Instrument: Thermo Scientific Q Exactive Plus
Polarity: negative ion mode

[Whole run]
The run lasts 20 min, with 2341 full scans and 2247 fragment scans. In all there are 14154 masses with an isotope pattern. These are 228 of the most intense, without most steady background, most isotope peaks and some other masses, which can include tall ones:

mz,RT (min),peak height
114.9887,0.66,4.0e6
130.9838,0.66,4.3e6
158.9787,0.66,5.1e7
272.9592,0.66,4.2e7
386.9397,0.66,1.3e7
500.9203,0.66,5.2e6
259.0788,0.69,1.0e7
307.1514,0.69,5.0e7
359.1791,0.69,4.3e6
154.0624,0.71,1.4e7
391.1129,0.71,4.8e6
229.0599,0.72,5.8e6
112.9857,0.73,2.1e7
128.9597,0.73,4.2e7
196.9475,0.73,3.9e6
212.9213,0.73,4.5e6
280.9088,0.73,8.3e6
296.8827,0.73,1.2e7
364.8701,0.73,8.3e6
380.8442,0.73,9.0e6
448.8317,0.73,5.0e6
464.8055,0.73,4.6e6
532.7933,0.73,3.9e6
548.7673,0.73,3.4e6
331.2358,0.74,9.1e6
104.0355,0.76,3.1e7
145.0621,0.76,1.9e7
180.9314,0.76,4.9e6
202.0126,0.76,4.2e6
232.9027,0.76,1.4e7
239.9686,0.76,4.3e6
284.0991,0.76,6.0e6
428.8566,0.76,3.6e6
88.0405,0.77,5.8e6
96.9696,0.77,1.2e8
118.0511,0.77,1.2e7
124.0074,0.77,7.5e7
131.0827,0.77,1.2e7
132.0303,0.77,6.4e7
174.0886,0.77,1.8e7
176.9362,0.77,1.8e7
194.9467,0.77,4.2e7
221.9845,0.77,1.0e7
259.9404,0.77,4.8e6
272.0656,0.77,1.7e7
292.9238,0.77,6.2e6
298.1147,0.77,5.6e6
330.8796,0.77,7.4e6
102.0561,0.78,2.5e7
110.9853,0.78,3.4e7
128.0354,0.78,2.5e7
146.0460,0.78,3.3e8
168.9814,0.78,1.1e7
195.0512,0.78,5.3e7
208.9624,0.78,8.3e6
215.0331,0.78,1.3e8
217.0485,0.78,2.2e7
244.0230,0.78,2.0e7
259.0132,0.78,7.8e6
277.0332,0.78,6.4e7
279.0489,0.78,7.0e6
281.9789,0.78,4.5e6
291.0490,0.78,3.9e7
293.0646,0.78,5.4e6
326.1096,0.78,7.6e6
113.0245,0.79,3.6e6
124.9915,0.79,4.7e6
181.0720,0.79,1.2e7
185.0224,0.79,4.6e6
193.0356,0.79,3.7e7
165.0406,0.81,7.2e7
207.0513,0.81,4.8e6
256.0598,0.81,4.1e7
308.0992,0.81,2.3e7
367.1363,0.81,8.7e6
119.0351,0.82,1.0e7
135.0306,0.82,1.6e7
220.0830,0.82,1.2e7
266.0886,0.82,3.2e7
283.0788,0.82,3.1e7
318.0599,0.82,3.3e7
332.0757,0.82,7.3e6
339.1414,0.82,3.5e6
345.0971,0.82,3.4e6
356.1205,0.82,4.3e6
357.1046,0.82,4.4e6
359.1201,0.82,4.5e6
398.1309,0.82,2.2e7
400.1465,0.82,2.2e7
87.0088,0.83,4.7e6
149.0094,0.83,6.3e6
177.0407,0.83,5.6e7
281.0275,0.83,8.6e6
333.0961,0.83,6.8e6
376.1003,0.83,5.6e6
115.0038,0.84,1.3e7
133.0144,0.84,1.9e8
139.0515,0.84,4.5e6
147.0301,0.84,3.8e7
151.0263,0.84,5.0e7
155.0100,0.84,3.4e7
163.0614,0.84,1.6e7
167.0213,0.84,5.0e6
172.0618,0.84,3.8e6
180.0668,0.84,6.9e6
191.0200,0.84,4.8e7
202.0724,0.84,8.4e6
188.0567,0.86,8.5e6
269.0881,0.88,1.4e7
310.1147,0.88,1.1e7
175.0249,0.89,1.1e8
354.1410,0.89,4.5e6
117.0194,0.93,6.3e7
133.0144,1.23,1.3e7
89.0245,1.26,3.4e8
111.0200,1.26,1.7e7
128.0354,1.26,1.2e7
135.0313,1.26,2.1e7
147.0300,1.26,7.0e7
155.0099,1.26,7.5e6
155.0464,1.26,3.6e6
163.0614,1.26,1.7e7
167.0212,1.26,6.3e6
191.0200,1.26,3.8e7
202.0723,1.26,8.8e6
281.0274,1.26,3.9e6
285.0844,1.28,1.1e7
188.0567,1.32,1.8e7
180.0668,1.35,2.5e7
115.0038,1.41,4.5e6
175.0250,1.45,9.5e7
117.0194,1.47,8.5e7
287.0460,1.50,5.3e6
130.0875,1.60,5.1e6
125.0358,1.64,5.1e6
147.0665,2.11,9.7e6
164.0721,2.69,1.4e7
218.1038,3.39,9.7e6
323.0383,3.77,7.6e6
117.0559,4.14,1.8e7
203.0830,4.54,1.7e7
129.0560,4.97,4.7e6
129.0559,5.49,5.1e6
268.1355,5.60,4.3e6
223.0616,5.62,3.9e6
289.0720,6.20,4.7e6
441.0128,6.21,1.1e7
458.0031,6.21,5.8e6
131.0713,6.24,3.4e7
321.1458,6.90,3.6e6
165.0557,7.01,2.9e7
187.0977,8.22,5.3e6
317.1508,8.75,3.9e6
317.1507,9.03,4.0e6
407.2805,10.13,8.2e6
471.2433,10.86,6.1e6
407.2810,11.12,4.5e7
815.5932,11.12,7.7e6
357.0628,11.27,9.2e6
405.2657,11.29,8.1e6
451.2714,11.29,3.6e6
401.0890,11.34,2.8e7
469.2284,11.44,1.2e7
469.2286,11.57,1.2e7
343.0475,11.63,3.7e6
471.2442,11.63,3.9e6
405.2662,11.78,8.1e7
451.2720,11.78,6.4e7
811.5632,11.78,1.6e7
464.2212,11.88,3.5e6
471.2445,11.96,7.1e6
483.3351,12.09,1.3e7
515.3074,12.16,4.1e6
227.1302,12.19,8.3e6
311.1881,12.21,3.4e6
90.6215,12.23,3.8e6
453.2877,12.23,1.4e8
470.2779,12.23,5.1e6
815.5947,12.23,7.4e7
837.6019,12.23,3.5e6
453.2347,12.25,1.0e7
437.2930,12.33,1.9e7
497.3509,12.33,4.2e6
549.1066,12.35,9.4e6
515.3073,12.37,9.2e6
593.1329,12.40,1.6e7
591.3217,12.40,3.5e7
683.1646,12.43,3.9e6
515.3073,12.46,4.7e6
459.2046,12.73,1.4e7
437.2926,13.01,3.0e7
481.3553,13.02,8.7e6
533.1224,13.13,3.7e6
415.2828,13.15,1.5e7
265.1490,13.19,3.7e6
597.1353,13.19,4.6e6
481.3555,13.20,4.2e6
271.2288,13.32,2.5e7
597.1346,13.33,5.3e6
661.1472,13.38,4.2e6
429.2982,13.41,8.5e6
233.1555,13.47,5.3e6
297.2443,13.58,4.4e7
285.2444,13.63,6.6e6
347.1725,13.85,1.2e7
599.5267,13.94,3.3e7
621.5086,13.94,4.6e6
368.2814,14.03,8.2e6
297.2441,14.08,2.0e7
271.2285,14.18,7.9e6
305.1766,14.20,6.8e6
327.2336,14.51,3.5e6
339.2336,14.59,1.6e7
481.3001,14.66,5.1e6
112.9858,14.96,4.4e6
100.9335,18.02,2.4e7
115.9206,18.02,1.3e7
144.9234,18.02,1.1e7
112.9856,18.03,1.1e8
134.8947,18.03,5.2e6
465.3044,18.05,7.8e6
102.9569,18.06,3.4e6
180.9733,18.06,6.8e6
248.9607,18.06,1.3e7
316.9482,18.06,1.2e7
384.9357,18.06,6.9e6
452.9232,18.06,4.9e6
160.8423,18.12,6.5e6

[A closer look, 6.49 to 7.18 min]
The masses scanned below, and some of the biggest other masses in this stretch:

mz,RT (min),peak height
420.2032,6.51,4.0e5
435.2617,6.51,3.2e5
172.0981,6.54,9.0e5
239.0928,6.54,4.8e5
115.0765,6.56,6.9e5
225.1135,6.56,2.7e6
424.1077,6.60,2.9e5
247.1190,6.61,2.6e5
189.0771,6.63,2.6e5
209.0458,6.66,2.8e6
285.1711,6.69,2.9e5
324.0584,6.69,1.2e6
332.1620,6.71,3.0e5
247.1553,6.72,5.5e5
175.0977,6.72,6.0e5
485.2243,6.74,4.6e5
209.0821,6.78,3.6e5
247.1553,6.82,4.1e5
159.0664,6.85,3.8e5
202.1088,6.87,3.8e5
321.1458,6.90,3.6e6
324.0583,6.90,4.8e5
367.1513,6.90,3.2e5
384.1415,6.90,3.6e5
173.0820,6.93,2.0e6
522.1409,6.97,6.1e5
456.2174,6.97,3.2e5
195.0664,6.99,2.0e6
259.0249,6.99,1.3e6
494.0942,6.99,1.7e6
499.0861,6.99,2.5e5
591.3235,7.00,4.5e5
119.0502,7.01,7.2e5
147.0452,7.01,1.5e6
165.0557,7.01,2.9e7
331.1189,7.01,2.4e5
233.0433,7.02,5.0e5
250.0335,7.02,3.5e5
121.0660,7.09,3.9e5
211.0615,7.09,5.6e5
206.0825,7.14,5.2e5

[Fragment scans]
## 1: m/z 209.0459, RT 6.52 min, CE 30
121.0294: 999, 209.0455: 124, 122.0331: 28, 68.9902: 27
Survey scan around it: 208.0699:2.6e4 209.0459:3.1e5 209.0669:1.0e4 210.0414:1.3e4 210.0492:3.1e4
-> Ion C10H9O5-, likely [M-H]- of C10H10O5; structure open. (p = 0.86)

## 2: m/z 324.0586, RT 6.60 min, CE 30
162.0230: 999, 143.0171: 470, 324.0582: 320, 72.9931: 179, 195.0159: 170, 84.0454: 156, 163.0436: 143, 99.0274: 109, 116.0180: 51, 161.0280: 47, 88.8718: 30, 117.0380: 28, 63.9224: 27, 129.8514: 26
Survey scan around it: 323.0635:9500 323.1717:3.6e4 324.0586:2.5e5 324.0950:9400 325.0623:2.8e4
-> Peaks explained: 162.0230 C5H8NO3S-, 143.0171 C6H7O2S-. Ion C11H18NO6S2-, likely [M-H]- of C11H19NO6S2; structure open. (p = 0.99) Likely class: Carboxylic acids and derivatives.

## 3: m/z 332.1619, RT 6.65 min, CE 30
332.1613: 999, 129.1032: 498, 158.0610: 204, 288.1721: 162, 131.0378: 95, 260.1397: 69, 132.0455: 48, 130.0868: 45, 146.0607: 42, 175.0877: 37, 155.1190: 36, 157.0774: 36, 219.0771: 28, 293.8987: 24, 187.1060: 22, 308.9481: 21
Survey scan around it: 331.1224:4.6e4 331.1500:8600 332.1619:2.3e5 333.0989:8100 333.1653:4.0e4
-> Best ion formula, uncertain: C17H22N3O4-. Another ion of the same compound would help confirm this. (p = 0.73)

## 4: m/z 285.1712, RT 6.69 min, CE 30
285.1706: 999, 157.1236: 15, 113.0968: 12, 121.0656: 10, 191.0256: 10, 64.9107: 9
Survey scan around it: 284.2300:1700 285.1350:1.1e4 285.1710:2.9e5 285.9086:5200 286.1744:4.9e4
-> Peaks explained: 157.1236 C9H17O2-, 121.0656 C8H9O-, 113.0968 C7H13O-. The ion is C15H25O5-. (p = 0.93)

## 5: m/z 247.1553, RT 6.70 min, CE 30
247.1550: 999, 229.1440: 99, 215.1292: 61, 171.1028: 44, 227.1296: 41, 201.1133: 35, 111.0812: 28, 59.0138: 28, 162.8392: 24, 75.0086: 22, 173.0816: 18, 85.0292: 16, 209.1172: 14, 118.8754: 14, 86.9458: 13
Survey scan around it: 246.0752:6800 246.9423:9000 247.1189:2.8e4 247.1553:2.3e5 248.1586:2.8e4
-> Assigned ions: 229.1440 C12H21O4-, 215.1292 C11H19O4-, 201.1133 C10H17O4-, 171.1028 C9H15O3-. Ion C12H23O5-, likely [M-H]- of C12H24O5; structure open. (p = 0.95).
Possible structures for C12H24O5 [M-H]- (probability): O=C(O)CCCCCCCC(O)C(O)CCO (in silico) 0.12; CC(O)C(O)C(O)CCCCCCCC(=O)O (in silico) 0.06; not listed 0.82

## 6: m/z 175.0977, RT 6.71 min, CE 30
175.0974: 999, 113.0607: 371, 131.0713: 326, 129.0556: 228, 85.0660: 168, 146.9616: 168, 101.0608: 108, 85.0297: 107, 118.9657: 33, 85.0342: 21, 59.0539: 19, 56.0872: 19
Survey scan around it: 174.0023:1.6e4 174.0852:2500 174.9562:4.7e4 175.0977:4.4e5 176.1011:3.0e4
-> Fragments: 131.0713 C6H11O3-, 129.0556 C6H9O3-, 113.0607 C6H9O2-. The ion is C8H15O4-. (p = 1.00)

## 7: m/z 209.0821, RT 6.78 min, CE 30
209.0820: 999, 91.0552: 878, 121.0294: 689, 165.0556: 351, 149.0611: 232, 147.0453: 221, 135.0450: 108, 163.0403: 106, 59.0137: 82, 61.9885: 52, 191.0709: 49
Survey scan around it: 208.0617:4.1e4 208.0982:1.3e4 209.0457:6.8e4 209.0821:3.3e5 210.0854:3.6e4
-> Assigned product ions: 165.0556 C9H9O3-, 121.0294 C7H5O2-, 91.0552 C7H7-. The ion is C11H13O4-. (p = 0.99)

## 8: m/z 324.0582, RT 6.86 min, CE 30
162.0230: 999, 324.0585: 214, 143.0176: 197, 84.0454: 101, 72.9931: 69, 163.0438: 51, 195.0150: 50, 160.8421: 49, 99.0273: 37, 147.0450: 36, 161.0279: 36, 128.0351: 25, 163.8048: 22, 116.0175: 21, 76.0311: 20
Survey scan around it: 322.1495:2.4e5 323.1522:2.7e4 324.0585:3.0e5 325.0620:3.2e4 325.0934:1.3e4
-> Assigned ions: 195.0150 C6H11O3S2-, 163.0438 C6H11O3S-, 162.0230 C5H8NO3S-, 143.0176 C6H7O2S-, 84.0454 C4H6NO-, 72.9931 C2HO3-. Ion C11H18NO6S2-, likely [M-H]- of C11H19NO6S2; structure open. (p = 0.99) Likely class: Carboxylic acids and derivatives.

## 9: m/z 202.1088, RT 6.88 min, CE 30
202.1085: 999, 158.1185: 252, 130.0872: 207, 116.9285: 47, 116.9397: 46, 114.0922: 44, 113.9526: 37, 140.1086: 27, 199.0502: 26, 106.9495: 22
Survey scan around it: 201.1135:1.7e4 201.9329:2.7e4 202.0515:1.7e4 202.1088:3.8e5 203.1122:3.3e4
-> Assigned ions: 158.1185 C8H16NO2-, 130.0872 C6H12NO2-, 114.0922 C6H12NO-. Ion C9H16NO4-, likely [M-H]- of C9H17NO4; structure open. (p = 0.97).
Possible structures for C9H17NO4 [M-H]- (probability): N-Lactoyl-leucine (N-Lac-Leu), CC(C)CC(NC(=O)C(C)O)C(=O)O 0.24; N-Lactoyl-isoleucine (N-Lac-Ile), CCC(C)C(NC(=O)C(C)O)C(=O)O (in silico) 0.04; not listed 0.72

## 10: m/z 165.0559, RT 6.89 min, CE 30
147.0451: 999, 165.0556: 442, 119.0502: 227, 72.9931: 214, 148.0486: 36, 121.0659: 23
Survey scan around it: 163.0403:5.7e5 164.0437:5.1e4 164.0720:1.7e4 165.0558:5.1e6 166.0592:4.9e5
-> The ion is C9H9O3-. (p = 1.00)

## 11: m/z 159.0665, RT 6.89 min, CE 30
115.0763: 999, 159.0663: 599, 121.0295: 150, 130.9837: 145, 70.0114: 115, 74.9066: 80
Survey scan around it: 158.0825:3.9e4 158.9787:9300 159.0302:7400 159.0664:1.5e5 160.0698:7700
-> The ion is C7H11O4-. (p = 1.00)

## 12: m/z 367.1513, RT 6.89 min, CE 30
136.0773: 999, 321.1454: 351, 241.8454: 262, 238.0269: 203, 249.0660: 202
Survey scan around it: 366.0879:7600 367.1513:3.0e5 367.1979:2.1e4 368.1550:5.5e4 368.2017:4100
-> The ion is C17H23N2O7-. Another ion of the same compound would help confirm this. (p = 0.92)

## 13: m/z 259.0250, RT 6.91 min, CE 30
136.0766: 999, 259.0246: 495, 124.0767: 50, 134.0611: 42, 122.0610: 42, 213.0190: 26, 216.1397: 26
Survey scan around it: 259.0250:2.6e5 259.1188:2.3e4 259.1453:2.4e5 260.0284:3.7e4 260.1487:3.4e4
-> Best ion formula, uncertain: C13H7O6-. Some main peaks are unassigned, so the spectrum may be mixed. The spectrum may be mixed.

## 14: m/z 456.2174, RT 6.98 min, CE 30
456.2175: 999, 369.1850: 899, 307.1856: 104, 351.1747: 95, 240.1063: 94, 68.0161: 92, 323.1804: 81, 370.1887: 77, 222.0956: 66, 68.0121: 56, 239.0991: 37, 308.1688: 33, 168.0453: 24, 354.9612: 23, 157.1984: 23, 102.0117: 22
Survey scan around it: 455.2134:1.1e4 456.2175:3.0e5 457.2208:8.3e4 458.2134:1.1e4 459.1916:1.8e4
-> Tentative formulas, best first: C21H34N3O6S-, score 0.16.

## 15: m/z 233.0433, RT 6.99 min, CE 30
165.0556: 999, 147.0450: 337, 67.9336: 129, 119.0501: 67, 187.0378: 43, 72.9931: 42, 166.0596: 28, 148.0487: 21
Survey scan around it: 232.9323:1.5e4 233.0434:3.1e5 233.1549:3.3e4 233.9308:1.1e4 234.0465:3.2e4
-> Elutes with scan 10, and the two masses fit one molecule, C9H10O3, as [M-H]- there and [M-H+HCOONa]- here. So this ion is probably C10H10NaO5-.

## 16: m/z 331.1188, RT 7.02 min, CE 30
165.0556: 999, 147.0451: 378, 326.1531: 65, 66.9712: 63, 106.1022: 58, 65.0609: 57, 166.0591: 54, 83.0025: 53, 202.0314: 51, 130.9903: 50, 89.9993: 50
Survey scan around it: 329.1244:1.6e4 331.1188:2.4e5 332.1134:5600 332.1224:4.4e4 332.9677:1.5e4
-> Appears at about the same time as scan 10, and together they fit one molecule, C9H10O3, as [M-H]- there and [2M-H]- here. The ion is then C18H19O6-.

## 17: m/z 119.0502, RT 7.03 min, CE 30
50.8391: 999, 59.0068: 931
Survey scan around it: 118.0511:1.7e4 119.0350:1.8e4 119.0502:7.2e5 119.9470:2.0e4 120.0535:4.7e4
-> Appears at about the same time as scan 10, whose fragments include this mass, so it may be a piece formed before the scan. Going by this scan only: Best ion formula, uncertain: C8H7O-. This scan alone may not settle the call. Some main peaks are unassigned, so the spectrum may be mixed.

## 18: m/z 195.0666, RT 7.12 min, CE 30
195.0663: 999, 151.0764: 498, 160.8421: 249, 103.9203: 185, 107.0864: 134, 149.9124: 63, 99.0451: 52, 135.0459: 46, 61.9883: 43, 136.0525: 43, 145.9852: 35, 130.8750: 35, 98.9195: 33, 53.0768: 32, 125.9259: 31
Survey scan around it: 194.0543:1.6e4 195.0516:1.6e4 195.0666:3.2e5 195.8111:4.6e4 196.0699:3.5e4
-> Assigned ions: 151.0764 C9H11O2-, 107.0864 C8H11-, 99.0451 C5H7O2-. Ion C10H11O4-, likely [M-H]- of C10H12O4; structure open. (p = 0.94)

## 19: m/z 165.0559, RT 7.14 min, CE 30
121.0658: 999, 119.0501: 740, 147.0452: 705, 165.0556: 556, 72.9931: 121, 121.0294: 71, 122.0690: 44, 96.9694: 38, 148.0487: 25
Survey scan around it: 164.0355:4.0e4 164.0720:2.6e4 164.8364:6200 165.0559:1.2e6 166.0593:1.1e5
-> Assigned ions: 147.0452 C9H7O2-, 121.0658 C8H9O-, 119.0501 C8H7O-. The ion is C9H9O3-. (p = 1.00)

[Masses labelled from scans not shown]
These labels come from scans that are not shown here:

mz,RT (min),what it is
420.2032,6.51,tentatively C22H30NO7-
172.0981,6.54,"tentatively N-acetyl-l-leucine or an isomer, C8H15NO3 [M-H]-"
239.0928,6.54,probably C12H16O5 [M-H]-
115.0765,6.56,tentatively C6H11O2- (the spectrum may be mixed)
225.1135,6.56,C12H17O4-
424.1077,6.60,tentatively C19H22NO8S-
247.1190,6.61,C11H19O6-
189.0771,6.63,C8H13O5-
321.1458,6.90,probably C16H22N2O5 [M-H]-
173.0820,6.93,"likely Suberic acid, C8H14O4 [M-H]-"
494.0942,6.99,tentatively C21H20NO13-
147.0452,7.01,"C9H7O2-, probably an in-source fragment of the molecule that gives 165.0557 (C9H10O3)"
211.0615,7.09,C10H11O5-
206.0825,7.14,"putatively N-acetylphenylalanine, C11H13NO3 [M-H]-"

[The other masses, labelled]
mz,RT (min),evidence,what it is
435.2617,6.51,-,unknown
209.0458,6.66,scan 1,probably C10H10O5 [M-H]-
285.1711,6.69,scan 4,C15H25O5-
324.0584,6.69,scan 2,probably C11H19NO6S2 [M-H]-
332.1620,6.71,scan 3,tentatively C17H22N3O4-
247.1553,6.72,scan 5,probably C12H24O5 [M-H]-
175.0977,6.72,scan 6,C8H15O4-
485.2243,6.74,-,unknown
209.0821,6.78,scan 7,C11H13O4-
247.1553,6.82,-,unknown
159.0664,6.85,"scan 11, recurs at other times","C7H11O4- (perhaps background, or a peak's tail)"
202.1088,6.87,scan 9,probably C9H17NO4 [M-H]-
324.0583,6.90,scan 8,probably C11H19NO6S2 [M-H]-
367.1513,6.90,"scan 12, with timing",probably [M+HCOO]- of the molecule that gives 321.1458 (C16H22N2O5)
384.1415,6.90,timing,probably [M+NO3]- of the molecule that gives 321.1458 (C16H22N2O5)
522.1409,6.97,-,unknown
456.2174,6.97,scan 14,unknown
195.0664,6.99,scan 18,probably C10H12O4 [M-H]-
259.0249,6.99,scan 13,tentatively C13H7O6- (the spectrum may be mixed)
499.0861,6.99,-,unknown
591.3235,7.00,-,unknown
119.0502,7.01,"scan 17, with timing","C8H7O-, probably an in-source fragment of the molecule that gives 165.0557 (C9H10O3)"
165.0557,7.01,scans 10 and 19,"C9H9O3-, which with 233.0433, 331.1189, 119.0502 and 147.0452 fits [M-H]- of C9H10O3"
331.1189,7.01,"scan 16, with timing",probably [2M-H]- of the molecule that gives 165.0557 (C9H10O3)
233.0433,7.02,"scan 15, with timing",probably [M-H+HCOONa]- of the molecule that gives 165.0557 (C9H10O3)
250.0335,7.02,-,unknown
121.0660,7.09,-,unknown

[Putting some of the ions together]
- At 6.90 min, 3 masses probably come from one molecule, C16H22N2O5: 321.1458 [M-H]-, 367.1513 [M+HCOO]- and 384.1415 [M+NO3]-.
- At 7.01 min, 5 masses probably come from one molecule, C9H10O3: 165.0557 [M-H]-, 233.0433 [M-H+HCOONa]-, 331.1189 [2M-H]-, 119.0502 fragment and 147.0452 fragment.